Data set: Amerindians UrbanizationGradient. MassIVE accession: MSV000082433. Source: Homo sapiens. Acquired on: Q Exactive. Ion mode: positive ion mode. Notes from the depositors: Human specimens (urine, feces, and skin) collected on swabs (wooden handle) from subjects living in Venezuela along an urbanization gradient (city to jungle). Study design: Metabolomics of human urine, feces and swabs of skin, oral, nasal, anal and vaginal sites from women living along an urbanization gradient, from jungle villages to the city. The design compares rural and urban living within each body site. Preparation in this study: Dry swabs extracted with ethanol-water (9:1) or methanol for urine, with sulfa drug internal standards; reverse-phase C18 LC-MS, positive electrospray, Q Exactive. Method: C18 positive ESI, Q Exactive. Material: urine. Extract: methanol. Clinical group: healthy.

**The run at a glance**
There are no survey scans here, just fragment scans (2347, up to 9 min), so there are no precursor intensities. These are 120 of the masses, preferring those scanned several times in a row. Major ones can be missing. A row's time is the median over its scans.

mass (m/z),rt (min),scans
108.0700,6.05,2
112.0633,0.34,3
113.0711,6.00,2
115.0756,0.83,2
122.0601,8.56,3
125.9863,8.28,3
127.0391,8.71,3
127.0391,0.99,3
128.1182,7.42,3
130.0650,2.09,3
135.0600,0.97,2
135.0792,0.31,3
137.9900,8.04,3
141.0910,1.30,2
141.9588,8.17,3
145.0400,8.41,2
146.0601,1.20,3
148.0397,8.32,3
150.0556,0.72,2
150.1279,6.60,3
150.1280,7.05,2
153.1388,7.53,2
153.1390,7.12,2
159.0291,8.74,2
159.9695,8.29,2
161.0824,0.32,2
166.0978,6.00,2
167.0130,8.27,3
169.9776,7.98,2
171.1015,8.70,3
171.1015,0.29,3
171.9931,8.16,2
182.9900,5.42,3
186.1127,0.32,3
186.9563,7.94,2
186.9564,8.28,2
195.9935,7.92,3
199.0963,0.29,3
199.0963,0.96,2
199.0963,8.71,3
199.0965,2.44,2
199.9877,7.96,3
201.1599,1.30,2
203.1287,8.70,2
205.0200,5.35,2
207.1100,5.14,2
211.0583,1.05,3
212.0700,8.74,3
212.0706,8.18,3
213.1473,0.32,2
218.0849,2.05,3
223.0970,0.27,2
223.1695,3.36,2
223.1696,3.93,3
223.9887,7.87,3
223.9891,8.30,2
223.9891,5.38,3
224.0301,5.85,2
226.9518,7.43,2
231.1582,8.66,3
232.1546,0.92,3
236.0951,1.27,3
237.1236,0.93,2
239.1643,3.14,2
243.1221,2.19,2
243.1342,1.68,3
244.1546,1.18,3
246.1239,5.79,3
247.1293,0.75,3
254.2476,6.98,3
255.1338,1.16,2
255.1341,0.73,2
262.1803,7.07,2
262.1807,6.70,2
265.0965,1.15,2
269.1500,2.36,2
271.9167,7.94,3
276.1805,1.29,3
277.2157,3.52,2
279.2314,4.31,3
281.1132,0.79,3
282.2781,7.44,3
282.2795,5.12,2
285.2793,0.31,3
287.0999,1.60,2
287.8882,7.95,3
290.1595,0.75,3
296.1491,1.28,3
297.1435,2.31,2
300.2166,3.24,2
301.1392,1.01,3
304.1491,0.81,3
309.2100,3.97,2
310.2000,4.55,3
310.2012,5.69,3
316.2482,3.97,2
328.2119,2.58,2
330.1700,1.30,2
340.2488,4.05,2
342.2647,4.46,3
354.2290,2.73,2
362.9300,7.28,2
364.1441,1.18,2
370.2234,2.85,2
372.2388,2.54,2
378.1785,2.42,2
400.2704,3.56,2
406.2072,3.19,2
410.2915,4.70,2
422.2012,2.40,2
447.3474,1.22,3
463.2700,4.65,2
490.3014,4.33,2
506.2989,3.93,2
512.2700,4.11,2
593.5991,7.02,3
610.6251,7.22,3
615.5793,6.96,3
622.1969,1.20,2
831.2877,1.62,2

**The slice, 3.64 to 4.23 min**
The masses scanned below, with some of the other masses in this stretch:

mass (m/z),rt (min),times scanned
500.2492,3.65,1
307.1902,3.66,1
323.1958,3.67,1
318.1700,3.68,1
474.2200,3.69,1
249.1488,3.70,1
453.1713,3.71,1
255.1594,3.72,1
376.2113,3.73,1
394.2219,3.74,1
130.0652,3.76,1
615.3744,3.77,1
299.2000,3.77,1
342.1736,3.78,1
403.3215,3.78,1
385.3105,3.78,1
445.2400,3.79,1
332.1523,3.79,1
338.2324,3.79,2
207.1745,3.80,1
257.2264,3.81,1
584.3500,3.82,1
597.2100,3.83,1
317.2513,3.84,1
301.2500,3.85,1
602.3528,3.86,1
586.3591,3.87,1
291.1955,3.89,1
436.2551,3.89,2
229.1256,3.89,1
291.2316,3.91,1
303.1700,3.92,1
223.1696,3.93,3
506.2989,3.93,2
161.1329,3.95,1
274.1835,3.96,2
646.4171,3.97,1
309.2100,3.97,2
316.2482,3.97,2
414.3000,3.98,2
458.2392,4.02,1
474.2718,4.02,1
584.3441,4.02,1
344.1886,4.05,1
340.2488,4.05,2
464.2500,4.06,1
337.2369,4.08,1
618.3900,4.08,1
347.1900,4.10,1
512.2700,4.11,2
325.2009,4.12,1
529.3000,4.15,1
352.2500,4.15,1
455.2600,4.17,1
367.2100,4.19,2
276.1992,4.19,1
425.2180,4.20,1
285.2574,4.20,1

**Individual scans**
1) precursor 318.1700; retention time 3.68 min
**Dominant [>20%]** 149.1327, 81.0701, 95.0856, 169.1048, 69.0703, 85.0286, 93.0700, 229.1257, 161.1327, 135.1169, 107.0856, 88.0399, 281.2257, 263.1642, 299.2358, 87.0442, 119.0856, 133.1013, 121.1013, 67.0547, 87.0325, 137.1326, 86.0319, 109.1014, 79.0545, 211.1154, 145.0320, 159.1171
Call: Fragments with one fitting formula: 149.1327 C11H17+, 95.0856 C7H11+, 85.0286 C4H5O2+, 81.0701 C6H9+, 69.0703 C5H9+. Candidate ion formulas, none certain: C18H24NO4+, score 0.49.

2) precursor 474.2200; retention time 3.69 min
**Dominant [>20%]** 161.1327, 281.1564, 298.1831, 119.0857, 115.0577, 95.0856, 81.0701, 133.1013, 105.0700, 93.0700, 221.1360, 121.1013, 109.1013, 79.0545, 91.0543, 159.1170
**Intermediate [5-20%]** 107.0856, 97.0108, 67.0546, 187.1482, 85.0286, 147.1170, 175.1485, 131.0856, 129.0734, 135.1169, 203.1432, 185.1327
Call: Fragments with one fitting formula: 161.1327 C12H17+, 133.1013 C10H13+, 119.0857 C9H11+, 95.0856 C7H11+, 81.0701 C6H9+.

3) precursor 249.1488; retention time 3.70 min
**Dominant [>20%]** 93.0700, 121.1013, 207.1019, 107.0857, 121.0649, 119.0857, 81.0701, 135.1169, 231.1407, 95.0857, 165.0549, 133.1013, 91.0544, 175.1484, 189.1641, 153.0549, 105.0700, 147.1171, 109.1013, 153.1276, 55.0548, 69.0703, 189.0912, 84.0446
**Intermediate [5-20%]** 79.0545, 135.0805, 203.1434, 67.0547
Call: Precursor loses C3H6 to 207.1019, CH2O2 to 203.1434, C2H2O3 to 175.1484. C15H21O3+; most likely C15H20O3 as [M+H]+. No structure assigned.

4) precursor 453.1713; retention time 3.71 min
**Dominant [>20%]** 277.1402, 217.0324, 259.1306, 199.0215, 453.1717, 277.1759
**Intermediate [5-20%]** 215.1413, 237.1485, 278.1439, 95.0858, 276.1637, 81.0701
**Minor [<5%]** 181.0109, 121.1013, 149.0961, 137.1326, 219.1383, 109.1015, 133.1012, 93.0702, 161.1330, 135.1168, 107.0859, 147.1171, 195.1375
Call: Precursor loses C6H8O6 to 277.1402. Tentative composition C20H30NaO10+. A better scan would help confirm this.

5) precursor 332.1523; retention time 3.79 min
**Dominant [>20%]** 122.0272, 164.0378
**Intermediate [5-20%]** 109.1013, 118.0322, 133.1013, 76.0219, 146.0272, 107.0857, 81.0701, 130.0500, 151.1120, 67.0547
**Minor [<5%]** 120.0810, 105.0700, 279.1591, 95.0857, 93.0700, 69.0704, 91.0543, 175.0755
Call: C15H26NO5S+; most likely C15H25NO5S as [M+H]+. No structure assigned. A better scan would help confirm this.

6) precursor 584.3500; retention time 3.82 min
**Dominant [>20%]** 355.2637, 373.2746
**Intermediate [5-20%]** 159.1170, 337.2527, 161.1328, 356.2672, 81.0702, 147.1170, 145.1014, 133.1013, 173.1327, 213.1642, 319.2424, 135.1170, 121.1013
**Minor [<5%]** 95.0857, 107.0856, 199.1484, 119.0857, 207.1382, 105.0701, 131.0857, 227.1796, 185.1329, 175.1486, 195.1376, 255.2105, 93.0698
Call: Fragments with one fitting formula: 161.1328 C12H17+, 159.1170 C12H15+, 147.1170 C11H15+, 145.1014 C11H13+, 81.0702 C6H9+.

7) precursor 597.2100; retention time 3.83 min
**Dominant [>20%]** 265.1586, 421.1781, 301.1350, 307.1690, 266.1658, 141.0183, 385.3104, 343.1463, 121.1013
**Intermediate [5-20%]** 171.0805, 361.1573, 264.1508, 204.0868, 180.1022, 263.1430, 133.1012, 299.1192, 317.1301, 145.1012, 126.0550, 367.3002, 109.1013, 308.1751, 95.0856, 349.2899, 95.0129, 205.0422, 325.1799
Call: Precursor loses C6H8O6 to 421.1781. Fragments with one fitting formula: 145.1012 C11H13+, 133.1012 C10H13+, 121.1013 C9H13+, 109.1013 C8H13+, 95.0856 C7H11+. Candidate ion formulas, none certain: C21H38N2NaO16+, score 0.11.

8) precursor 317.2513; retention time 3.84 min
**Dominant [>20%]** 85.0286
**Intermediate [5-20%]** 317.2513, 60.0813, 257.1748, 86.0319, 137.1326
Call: The ion is C17H34NO4+. What was isolated is the M+1 isotope of that ion.

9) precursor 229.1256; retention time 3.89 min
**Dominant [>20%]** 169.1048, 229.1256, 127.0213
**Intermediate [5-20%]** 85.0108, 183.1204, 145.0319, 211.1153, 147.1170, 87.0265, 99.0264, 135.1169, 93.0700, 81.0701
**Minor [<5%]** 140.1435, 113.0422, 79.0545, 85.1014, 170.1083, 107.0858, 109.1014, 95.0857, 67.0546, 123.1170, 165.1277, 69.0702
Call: Precursor loses H2O to 211.1153, CH2O2 to 183.1204, C2H4O2 to 169.1048. Tentative composition C12H21O2S+.

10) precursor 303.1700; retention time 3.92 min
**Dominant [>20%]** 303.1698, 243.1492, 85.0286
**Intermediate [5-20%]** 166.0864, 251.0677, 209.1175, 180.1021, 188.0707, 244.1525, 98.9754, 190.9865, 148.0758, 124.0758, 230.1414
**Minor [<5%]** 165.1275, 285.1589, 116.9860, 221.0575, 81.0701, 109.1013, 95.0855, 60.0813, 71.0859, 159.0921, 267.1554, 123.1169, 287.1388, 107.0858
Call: Precursor loses C2H4O2 to 243.1492. C17H23N2O3+; most likely C17H22N2O3 as [M+H]+. No structure assigned. A better scan would help confirm this.
Chance of each structure for C17H22N2O3 [M+H]+: CCC1=C(C)C(=O)NC1=Cc1[nH]c(C)c(CCC(=O)O)c1C, p=0.29 | CCC1=C(CC)C(=Cc2[nH]cc(CCC(=O)O)c2C)NC1=O, p=0.03 | not listed, p=0.68

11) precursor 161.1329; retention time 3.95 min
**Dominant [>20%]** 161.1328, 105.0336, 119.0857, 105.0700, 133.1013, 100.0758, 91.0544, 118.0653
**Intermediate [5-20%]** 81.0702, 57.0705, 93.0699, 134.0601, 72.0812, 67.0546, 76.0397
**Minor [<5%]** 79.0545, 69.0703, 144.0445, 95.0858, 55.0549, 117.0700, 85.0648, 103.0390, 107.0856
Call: Precursor loses C2H4 to 133.1013, C3H6 to 119.0857, C4H8 to 105.0700, C5H8 to 93.0699. Fragment formulas: 133.1013 C10H13+, 119.0857 C9H11+, 105.0700 C8H9+. Tentative composition C12H17+.

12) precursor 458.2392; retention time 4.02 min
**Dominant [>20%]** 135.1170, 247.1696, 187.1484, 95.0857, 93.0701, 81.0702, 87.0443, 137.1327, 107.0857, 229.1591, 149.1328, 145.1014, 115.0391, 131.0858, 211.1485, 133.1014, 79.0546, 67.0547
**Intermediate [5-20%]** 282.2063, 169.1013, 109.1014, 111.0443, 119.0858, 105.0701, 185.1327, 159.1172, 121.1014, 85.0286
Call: Precursor loses C6H8O6 to 282.2063. Tentative composition C22H36NO9+.

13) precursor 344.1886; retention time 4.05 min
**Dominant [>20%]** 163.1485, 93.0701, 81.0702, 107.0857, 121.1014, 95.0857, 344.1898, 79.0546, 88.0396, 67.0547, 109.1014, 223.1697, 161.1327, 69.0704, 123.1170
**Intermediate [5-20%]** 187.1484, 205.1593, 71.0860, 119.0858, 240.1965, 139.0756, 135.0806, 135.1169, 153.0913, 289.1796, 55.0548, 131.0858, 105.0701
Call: C17H30NO4S+; most likely C17H29NO4S as [M+H]+. No structure assigned.

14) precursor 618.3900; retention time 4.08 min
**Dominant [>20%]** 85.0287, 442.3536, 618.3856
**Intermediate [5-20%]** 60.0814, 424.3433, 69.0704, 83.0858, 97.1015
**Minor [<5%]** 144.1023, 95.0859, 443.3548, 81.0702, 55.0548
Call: Assigned product ions: 442.3536 C25H48NO5+, 85.0287 C4H5O2+. C31H56NO11+; most likely C31H55NO11 as [M+H]+. No structure assigned.

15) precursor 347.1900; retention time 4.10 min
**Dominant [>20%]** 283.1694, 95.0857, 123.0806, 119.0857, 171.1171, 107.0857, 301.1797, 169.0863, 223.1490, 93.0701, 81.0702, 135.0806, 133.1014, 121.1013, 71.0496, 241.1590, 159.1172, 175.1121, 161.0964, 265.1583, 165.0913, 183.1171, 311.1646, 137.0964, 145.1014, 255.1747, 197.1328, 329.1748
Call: Fragments with one fitting formula: 171.1171 C13H15+, 119.0857 C9H11+, 107.0857 C8H11+, 95.0857 C7H11+, 93.0701 C7H9+.

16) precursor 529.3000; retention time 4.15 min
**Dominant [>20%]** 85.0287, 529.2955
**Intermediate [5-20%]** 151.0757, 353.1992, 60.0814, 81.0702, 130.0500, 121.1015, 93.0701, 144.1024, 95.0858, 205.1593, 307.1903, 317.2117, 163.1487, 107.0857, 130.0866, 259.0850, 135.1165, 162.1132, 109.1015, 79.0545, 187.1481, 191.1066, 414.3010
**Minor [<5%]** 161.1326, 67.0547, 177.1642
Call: Fragments with one fitting formula: 130.0500 C5H8NO3+, 121.1015 C9H13+, 85.0287 C4H5O2+, 81.0702 C6H9+, 60.0814 C3H10N+. Commonly read as 85.0287 (the acylcarnitine marker), though other structures fit.

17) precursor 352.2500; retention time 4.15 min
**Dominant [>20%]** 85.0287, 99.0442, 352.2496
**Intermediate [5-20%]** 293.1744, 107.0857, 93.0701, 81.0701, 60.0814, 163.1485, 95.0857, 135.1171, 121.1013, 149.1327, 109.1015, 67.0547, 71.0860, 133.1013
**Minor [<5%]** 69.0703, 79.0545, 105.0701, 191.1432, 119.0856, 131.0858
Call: Fragments are those of a acylcarnitine. Mass fits CAR 13:3, C20H33NO4, as [M+H]+.

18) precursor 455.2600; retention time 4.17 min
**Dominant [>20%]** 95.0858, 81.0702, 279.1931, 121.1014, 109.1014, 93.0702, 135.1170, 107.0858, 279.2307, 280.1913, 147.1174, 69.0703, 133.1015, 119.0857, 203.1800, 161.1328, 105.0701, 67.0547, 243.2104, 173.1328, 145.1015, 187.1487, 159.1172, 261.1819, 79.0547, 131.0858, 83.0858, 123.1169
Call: Fragments with one fitting formula: 121.1014 C9H13+, 109.1014 C8H13+, 95.0858 C7H11+, 93.0702 C7H9+, 81.0702 C6H9+. Candidate ion formulas, none certain: C19H39N2O10+, score 0.17.

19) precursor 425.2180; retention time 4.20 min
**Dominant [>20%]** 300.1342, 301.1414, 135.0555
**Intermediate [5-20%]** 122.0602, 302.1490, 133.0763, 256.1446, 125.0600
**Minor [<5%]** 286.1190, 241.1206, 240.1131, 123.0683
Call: Fragments with one fitting formula: 133.0763 C8H9N2+, 125.0600 C7H9O2+. Candidate ion formulas, none certain: C23H29N4O4+, score 0.27.

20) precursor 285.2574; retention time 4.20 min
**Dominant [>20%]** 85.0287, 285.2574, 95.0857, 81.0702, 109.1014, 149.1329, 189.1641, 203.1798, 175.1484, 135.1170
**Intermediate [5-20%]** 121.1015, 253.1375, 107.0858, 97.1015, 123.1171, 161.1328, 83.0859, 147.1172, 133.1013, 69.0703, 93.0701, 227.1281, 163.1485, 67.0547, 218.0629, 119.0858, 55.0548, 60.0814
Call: The ion is C21H33+.
Chance of each structure: pregnanediol, CC(O)C1CCC2C3CCC4CC(O)CCC4(C)C3CCC12C as [M+H-2H2O]+, p=0.13 | CC=C1CCC2C3CCC4CC(O)CCC4(C)C3CCC12C as [M+H-H2O]+, p=0.03 | not listed, p=0.84

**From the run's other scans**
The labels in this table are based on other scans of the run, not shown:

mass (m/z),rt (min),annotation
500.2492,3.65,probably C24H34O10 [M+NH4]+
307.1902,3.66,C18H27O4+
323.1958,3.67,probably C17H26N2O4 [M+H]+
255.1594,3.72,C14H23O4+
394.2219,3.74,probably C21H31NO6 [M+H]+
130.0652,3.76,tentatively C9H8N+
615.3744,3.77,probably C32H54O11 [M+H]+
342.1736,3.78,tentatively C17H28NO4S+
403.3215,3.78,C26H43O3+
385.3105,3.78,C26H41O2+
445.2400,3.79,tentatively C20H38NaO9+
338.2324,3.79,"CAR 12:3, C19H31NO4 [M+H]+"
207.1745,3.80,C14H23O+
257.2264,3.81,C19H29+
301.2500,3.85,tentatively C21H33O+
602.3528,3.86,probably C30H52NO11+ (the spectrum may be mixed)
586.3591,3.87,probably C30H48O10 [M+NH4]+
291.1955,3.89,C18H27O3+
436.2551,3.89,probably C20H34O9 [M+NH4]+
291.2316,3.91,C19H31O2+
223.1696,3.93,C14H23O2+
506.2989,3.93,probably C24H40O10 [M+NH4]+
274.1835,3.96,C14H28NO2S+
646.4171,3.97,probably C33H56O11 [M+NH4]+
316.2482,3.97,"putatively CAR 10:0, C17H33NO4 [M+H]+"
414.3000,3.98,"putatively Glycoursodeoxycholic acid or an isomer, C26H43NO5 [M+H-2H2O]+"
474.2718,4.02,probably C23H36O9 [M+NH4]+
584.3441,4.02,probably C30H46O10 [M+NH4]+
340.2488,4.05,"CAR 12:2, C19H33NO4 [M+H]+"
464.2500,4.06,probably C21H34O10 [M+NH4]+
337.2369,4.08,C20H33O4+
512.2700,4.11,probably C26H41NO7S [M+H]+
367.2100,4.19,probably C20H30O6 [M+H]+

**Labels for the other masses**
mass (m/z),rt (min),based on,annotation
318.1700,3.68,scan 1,unknown
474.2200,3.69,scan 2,unknown
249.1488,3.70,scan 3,probably C15H20O3 [M+H]+
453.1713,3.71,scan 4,tentatively C20H30NaO10+
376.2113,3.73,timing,probably [M+H-H2O]+ of the molecule that gives 394.2219 (C21H31NO6)
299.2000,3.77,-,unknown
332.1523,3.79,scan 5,probably C15H25NO5S [M+H]+
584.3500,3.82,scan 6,unknown
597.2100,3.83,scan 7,unknown
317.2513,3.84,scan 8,perhaps an isotope peak of C17H34NO4+
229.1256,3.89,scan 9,tentatively C12H21O2S+
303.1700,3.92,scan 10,probably C17H22N2O3 [M+H]+
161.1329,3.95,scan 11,tentatively C12H17+
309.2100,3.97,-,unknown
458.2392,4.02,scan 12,tentatively C22H36NO9+
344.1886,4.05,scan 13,probably C17H29NO4S [M+H]+
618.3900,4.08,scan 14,probably C31H55NO11 [M+H]+
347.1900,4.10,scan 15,unknown
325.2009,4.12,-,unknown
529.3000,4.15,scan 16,unknown
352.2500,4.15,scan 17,"CAR 13:3, C20H33NO4 [M+H]+"
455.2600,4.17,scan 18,unknown
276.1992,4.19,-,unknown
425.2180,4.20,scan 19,unknown
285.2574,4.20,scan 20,C21H33+

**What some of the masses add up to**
- At 3.74 min, 2 masses probably come from one molecule, C21H31NO6: 394.2219 [M+H]+ and 376.2113 [M+H-H2O]+.